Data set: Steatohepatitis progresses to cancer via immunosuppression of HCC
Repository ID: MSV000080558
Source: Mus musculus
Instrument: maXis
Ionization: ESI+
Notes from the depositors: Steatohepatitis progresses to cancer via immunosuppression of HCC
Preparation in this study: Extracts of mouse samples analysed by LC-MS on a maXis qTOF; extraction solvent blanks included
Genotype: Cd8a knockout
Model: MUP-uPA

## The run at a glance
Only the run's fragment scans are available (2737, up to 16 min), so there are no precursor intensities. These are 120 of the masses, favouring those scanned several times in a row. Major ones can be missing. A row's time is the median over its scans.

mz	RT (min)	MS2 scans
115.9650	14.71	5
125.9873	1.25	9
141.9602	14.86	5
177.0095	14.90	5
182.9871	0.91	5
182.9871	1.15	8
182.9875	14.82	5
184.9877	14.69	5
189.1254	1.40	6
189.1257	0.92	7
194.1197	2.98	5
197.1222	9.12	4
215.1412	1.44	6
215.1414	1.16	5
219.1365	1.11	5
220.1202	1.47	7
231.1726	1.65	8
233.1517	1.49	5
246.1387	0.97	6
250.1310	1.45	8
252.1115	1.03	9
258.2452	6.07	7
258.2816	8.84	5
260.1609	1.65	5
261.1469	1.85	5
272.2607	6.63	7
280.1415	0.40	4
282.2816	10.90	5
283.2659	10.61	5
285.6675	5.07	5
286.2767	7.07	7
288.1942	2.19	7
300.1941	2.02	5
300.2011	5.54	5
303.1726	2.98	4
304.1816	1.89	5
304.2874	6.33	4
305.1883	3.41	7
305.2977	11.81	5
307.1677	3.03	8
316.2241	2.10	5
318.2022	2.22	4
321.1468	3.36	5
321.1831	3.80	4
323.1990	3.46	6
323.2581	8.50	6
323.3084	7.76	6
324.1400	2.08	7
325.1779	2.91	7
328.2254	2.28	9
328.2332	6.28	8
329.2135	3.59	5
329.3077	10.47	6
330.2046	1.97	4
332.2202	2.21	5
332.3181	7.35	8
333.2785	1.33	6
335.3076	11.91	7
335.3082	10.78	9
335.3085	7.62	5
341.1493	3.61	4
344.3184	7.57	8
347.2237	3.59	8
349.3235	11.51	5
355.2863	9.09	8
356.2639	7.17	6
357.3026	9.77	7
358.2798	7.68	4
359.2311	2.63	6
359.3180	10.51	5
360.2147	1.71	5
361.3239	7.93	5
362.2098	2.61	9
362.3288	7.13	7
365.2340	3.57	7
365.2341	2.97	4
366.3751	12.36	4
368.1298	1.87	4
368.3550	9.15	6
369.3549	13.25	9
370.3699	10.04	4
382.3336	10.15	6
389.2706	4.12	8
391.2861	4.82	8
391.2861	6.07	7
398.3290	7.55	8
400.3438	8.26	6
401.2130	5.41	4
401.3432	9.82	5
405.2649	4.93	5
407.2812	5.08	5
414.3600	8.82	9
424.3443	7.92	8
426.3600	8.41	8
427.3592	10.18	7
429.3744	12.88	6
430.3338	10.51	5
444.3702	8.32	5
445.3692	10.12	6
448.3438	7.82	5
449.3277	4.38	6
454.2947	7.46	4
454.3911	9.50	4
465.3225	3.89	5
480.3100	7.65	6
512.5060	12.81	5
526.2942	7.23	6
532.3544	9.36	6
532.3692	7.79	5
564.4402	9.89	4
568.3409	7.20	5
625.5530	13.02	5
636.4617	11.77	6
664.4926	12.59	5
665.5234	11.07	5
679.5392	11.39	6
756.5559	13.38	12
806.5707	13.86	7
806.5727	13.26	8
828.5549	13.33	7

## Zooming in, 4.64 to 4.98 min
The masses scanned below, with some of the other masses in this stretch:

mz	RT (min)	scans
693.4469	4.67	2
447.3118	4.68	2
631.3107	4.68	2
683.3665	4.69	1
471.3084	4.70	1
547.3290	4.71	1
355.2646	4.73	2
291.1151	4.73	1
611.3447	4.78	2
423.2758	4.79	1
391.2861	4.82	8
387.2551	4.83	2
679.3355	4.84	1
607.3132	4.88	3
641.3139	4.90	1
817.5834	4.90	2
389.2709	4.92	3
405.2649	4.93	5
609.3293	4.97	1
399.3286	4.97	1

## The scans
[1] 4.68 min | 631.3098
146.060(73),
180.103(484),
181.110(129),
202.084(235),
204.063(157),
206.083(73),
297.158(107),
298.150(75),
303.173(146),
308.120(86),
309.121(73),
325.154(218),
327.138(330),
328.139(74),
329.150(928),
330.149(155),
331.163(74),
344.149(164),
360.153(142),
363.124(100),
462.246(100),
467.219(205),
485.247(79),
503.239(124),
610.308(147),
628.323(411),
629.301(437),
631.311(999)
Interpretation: Best ion formula, uncertain: C33H44N4NaO7+. Another ion of the same compound would help confirm this. (p = 0.60).
Assigned peaks:
631.311 = C33H44N4NaO7+ precursor
360.153 = C16H23N3NaO5+

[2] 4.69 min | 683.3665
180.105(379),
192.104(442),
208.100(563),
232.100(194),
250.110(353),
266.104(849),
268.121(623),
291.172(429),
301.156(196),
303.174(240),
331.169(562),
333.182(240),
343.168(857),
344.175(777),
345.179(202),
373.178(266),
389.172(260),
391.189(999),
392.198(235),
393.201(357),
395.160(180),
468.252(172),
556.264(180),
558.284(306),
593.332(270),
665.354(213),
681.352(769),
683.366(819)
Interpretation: Neutral losses: H2O to 665.354. Formula candidates: C36H51N4O9+, score 0.12. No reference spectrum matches.

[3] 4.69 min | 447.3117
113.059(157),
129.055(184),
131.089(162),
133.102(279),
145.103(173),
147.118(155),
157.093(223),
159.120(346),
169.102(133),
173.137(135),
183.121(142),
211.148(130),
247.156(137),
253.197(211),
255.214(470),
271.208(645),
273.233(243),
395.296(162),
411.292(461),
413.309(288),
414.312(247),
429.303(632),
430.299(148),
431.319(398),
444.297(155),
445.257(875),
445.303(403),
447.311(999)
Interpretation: Best ion formula, uncertain: C27H43O5+.

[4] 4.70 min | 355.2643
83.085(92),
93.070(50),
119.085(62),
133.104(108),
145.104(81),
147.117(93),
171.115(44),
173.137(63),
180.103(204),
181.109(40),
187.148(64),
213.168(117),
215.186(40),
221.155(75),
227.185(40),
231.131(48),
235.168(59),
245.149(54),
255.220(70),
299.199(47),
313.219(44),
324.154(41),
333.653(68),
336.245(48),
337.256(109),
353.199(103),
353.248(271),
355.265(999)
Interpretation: Best ion formula, uncertain: C24H35O2+.

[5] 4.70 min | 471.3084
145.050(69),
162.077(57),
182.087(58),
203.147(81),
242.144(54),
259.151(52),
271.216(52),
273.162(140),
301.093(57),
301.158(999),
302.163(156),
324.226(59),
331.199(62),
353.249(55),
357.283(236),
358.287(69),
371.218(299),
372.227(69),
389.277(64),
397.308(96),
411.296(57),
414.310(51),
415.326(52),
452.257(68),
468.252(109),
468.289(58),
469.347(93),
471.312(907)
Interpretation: Best ion formula, uncertain: C29H43O5+. A better scan would help confirm this.

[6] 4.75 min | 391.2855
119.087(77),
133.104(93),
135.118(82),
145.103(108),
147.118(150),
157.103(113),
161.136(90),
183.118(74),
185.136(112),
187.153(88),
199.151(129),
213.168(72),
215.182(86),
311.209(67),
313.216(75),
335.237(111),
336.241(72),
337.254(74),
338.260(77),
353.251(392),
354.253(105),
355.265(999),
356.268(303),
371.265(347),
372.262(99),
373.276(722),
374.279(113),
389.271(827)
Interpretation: Composition C24H39O4+; not identified further. (p = 1.00). Class: Steroids and steroid derivatives.
Assigned peaks:
373.276 = C24H37O3+ (loss of H2O)
355.265 = C24H35O2+ (loss of 2 H2O)
337.254 = C24H33O+ (loss of 3 H2O)
313.216 = C21H29O2+
215.182 = C16H23+ (loss of C8H16O4)
199.151 = C15H19+ (loss of C9H20O4)
185.136 = C14H17+
183.118 = C14H15+
157.103 = C12H13+
147.118 = C11H15+
145.103 = C11H13+
135.118 = C10H15+
119.087 = C9H11+

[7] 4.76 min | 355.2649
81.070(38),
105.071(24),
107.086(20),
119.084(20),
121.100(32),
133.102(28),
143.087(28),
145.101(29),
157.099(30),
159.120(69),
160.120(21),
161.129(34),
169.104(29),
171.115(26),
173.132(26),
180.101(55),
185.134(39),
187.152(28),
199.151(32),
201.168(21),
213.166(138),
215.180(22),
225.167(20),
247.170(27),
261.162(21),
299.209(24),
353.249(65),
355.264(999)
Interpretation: Composition C24H35O2+; not identified further. (p = 0.97).
Assigned peaks:
355.264 = C24H35O2+ precursor
247.170 = C16H23O2+ (loss of C8H12)
225.167 = C17H21+ (loss of C7H14O2)
215.180 = C16H23+ (loss of C8H12O2)
213.166 = C16H21+ (loss of C8H14O2)
201.168 = C15H21+ (loss of C9H14O2)
199.151 = C15H19+ (loss of C9H16O2)
185.134 = C14H17+ (loss of C10H18O2)
173.132 = C13H17+ (loss of C11H18O2)
169.104 = C13H13+ (loss of C11H22O2)
159.120 = C12H15+ (loss of C12H20O2)
145.101 = C11H13+
143.087 = C11H11+
133.102 = C10H13+
121.100 = C9H13+
107.086 = C8H11+
105.071 = C8H9+
81.070 = C6H9+

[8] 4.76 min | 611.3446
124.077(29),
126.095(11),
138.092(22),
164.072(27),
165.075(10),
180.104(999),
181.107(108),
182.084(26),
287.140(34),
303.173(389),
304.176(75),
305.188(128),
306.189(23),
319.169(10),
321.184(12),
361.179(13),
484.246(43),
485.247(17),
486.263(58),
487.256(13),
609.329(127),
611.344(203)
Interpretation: C33H47N4O7+; most likely C33H46N4O7 as [M+H]+. No structure assigned. (p = 0.84). Class: Tetrapyrroles and derivatives.
Assigned peaks:
611.344 = C33H47N4O7+ precursor
305.188 = C17H25N2O3+
303.173 = C17H23N2O3+
180.104 = C10H14NO2+

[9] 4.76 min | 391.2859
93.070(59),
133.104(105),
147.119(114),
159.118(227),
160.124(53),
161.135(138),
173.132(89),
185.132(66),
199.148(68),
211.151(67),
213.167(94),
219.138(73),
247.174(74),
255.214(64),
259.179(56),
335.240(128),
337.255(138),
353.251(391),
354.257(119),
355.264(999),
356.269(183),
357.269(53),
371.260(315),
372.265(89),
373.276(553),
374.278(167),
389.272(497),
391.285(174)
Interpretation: Composition C24H39O4+; not identified further. (p = 1.00). Class: Steroids and steroid derivatives.
Assigned peaks:
391.285 = C24H39O4+ precursor
373.276 = C24H37O3+ (loss of H2O)
355.264 = C24H35O2+ (loss of 2 H2O)
337.255 = C24H33O+ (loss of 3 H2O)
255.214 = C19H27+ (loss of C5H12O4)
247.174 = C16H23O2+ (loss of C8H16O2)
219.138 = C14H19O2+ (loss of C10H20O2)
213.167 = C16H21+ (loss of C8H18O4)
211.151 = C16H19+
199.148 = C15H19+ (loss of C9H20O4)
173.132 = C13H17+
161.135 = C12H17+
159.118 = C12H15+
147.119 = C11H15+
133.104 = C10H13+
93.070 = C7H9+

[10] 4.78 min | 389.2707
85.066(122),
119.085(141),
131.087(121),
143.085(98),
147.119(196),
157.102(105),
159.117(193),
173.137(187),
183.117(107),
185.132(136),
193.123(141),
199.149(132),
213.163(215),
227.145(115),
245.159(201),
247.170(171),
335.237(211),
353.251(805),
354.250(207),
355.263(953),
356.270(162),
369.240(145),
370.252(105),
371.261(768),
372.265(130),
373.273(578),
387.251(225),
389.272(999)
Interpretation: Composition C24H37O4+; not identified further. (p = 1.00). Class: Steroids and steroid derivatives.
Assigned peaks:
389.272 = C24H37O4+ precursor
371.261 = C24H35O3+ (loss of H2O)
353.251 = C24H33O2+ (loss of 2 H2O)
335.237 = C24H31O+ (loss of 3 H2O)
247.170 = C16H23O2+ (loss of C8H14O2)
227.145 = C16H19O+ (loss of C8H18O3)
199.149 = C15H19+ (loss of C9H18O4)
193.123 = C12H17O2+ (loss of C12H20O2)
185.132 = C14H17+
183.117 = C14H15+
159.117 = C12H15+
157.102 = C12H13+
147.119 = C11H15+
143.085 = C11H11+
131.087 = C10H11+
119.085 = C9H11+
85.066 = C5H9O+

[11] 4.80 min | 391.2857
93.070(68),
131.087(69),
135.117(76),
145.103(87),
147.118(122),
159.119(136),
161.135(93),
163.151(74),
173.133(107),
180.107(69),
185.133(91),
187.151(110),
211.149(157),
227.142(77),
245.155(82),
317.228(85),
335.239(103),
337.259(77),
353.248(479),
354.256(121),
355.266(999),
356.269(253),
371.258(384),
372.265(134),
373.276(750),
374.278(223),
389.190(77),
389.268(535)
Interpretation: Composition C24H39O4+; not identified further. (p = 1.00). Class: Steroids and steroid derivatives.
Assigned peaks:
373.276 = C24H37O3+ (loss of H2O)
355.266 = C24H35O2+ (loss of 2 H2O)
245.155 = C16H21O2+ (loss of C8H18O2)
211.149 = C16H19+
187.151 = C14H19+
185.133 = C14H17+
173.133 = C13H17+
163.151 = C12H19+
161.135 = C12H17+
159.119 = C12H15+
147.118 = C11H15+
145.103 = C11H13+
135.117 = C10H15+
131.087 = C10H11+
93.070 = C7H9+

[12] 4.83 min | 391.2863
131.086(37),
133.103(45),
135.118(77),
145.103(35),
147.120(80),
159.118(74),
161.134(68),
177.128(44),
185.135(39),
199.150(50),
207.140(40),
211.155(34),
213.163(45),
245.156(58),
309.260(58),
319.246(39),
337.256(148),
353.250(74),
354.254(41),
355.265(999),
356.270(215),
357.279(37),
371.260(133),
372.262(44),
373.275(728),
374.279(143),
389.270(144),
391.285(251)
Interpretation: Composition C24H39O4+; not identified further. (p = 1.00). Class: Steroids and steroid derivatives.
Assigned peaks:
391.285 = C24H39O4+ precursor
373.275 = C24H37O3+ (loss of H2O)
355.265 = C24H35O2+ (loss of 2 H2O)
337.256 = C24H33O+ (loss of 3 H2O)
309.260 = C23H33+
245.156 = C16H21O2+ (loss of C8H18O2)
213.163 = C16H21+ (loss of C8H18O4)
199.150 = C15H19+ (loss of C9H20O4)
177.128 = C12H17O+
161.134 = C12H17+
159.118 = C12H15+
147.120 = C11H15+
135.118 = C10H15+
133.103 = C10H13+

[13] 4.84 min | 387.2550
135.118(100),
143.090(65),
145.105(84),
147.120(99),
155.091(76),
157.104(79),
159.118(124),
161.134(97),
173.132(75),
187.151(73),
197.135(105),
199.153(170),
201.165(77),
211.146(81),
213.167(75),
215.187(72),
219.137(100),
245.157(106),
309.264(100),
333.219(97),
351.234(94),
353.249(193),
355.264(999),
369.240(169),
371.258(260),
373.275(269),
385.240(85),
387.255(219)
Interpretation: Composition C24H35O4+; not identified further. May be an in-source fragment.

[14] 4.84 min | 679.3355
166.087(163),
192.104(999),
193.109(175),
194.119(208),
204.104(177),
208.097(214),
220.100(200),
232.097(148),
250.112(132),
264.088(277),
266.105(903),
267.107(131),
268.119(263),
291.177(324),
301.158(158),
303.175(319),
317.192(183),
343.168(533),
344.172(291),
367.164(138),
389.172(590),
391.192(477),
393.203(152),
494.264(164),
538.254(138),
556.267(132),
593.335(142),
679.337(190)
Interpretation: Best ion formula, uncertain: C34H48N4NaO9+. Another ion of the same compound would help confirm this. (p = 0.65).
Assigned peaks:
679.337 = C34H48N4NaO9+ precursor
593.335 = C31H46N4NaO6+ (loss of C3H2O3)
220.100 = C12H14NO3+
204.104 = C12H14NO2+
192.104 = C11H14NO2+

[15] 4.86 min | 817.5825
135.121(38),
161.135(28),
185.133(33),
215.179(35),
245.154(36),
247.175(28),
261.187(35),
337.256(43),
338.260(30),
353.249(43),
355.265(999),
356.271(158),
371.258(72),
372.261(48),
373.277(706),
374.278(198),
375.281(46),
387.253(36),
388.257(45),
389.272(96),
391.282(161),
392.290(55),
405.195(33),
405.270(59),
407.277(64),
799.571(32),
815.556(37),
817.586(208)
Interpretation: Best ion formula, uncertain: C48H81O10+. (p = 0.72).
Assigned peaks:
817.586 = C48H81O10+ precursor
407.277 = C31H35+
405.270 = C24H37O5+
389.272 = C24H37O4+
373.277 = C24H37O3+
371.258 = C24H35O3+
355.265 = C24H35O2+
353.249 = C24H33O2+
337.256 = C24H33O+

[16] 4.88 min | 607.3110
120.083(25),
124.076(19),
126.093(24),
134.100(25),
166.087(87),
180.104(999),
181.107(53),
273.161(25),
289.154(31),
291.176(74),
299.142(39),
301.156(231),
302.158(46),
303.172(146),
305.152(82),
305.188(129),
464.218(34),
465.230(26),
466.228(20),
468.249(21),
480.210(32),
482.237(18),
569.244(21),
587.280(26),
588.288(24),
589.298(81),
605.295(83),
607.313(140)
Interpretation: C33H43N4O7+; most likely C33H42N4O7 as [M+H]+. No structure assigned. (p = 0.91). Class: Tetrapyrroles and derivatives.
Assigned peaks:
607.313 = C33H43N4O7+ precursor
305.188 = C17H25N2O3+
303.172 = C17H23N2O3+
180.104 = C10H14NO2+
166.087 = C9H12NO2+

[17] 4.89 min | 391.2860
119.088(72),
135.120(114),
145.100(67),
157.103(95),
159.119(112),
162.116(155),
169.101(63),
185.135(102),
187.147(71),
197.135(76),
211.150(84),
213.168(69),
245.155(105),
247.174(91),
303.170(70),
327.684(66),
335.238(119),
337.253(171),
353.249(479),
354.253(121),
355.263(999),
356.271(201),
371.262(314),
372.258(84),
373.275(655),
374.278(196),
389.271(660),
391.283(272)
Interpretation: Composition C24H39O4+; not identified further. (p = 1.00).
Assigned peaks:
391.283 = C24H39O4+ precursor
373.275 = C24H37O3+ (loss of H2O)
355.263 = C24H35O2+ (loss of 2 H2O)
337.253 = C24H33O+ (loss of 3 H2O)
245.155 = C16H21O2+ (loss of C8H18O2)
213.168 = C16H21+ (loss of C8H18O4)
211.150 = C16H19+
197.135 = C15H17+
185.135 = C14H17+
169.101 = C13H13+
159.119 = C12H15+
157.103 = C12H13+
135.120 = C10H15+
119.088 = C9H11+

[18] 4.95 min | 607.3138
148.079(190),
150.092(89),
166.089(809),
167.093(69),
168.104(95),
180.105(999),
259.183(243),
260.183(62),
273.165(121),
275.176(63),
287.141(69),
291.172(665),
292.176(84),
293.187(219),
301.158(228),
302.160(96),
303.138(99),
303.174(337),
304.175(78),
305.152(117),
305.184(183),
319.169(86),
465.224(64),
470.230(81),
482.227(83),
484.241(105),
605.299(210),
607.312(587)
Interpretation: C33H43N4O7+; most likely C33H42N4O7 as [M+H]+. No structure assigned. (p = 0.91). Class: Tetrapyrroles and derivatives.
Assigned peaks:
607.312 = C33H43N4O7+ precursor
484.241 = C27H34NO7+ (loss of C6H9N3)
482.227 = C26H32N3O6+ (loss of C7H11NO)
470.230 = C25H32N3O6+ (loss of C8H11NO)
465.224 = C30H29N2O3+
305.184 = C12H25N4O5+
305.152 = C16H21N2O4+
291.172 = C16H23N2O3+
287.141 = C16H19N2O3+
259.183 = C16H23N2O+
180.105 = C10H14NO2+
168.104 = C9H14NO2+
166.089 = C9H12NO2+
150.092 = C9H12NO+
148.079 = C9H10NO+

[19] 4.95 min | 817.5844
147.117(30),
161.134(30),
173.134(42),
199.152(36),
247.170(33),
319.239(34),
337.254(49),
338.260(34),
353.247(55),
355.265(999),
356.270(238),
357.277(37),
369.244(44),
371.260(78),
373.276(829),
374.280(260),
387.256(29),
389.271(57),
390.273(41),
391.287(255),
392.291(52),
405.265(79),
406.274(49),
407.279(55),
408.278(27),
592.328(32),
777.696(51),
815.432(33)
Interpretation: Composition C48H81O10+; not identified further. (p = 1.00). Class: Steroids and steroid derivatives.
Assigned peaks:
391.287 = C24H39O4+
389.271 = C24H37O4+
373.276 = C24H37O3+
371.260 = C24H35O3+
369.244 = C24H33O3+
355.265 = C24H35O2+
353.247 = C24H33O2+
337.254 = C24H33O+
173.134 = C13H17+

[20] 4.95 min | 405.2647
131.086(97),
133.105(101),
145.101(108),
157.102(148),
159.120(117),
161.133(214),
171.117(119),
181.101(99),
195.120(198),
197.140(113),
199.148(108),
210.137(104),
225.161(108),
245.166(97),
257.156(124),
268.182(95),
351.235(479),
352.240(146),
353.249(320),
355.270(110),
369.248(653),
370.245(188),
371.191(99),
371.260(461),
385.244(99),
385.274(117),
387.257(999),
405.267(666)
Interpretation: Composition C24H37O5+; not identified further. (p = 0.98). Class: Steroids and steroid derivatives.
Assigned peaks:
405.267 = C24H37O5+ precursor
387.257 = C24H35O4+ (loss of H2O)
369.248 = C24H33O3+ (loss of 2 H2O)
351.235 = C24H31O2+ (loss of 3 H2O)
257.156 = C17H21O2+ (loss of C7H16O3)
199.148 = C15H19+
195.120 = C15H15+
181.101 = C14H13+
171.117 = C13H15+
161.133 = C12H17+
159.120 = C12H15+
157.102 = C12H13+
145.101 = C11H13+
131.086 = C10H11+

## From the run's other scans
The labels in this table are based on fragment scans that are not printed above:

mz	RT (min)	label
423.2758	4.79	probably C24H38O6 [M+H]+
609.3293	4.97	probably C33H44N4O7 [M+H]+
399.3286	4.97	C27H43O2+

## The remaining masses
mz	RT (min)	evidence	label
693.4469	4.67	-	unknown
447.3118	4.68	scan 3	tentatively C27H43O5+
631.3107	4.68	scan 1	tentatively C33H44N4NaO7+
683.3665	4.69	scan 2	unknown
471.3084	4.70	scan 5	tentatively C29H43O5+
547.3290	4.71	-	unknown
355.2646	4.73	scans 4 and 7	tentatively C24H35O2+
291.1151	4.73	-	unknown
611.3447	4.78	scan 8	probably C33H46N4O7 [M+H]+
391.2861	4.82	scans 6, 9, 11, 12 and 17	C24H39O4+
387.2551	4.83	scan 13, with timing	probably [M+H-2H2O]+ of the molecule that gives 423.2758 (C24H38O6)
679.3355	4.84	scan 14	tentatively C34H48N4NaO9+
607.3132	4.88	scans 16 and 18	probably C33H42N4O7 [M+H]+
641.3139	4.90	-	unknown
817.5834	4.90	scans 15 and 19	tentatively C48H81O10+
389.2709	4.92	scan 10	C24H37O4+
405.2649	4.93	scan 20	C24H37O5+

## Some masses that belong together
- At 4.79 min, 2 masses probably come from one molecule, C24H38O6: 423.2758 [M+H]+ and 387.2551 [M+H-2H2O]+.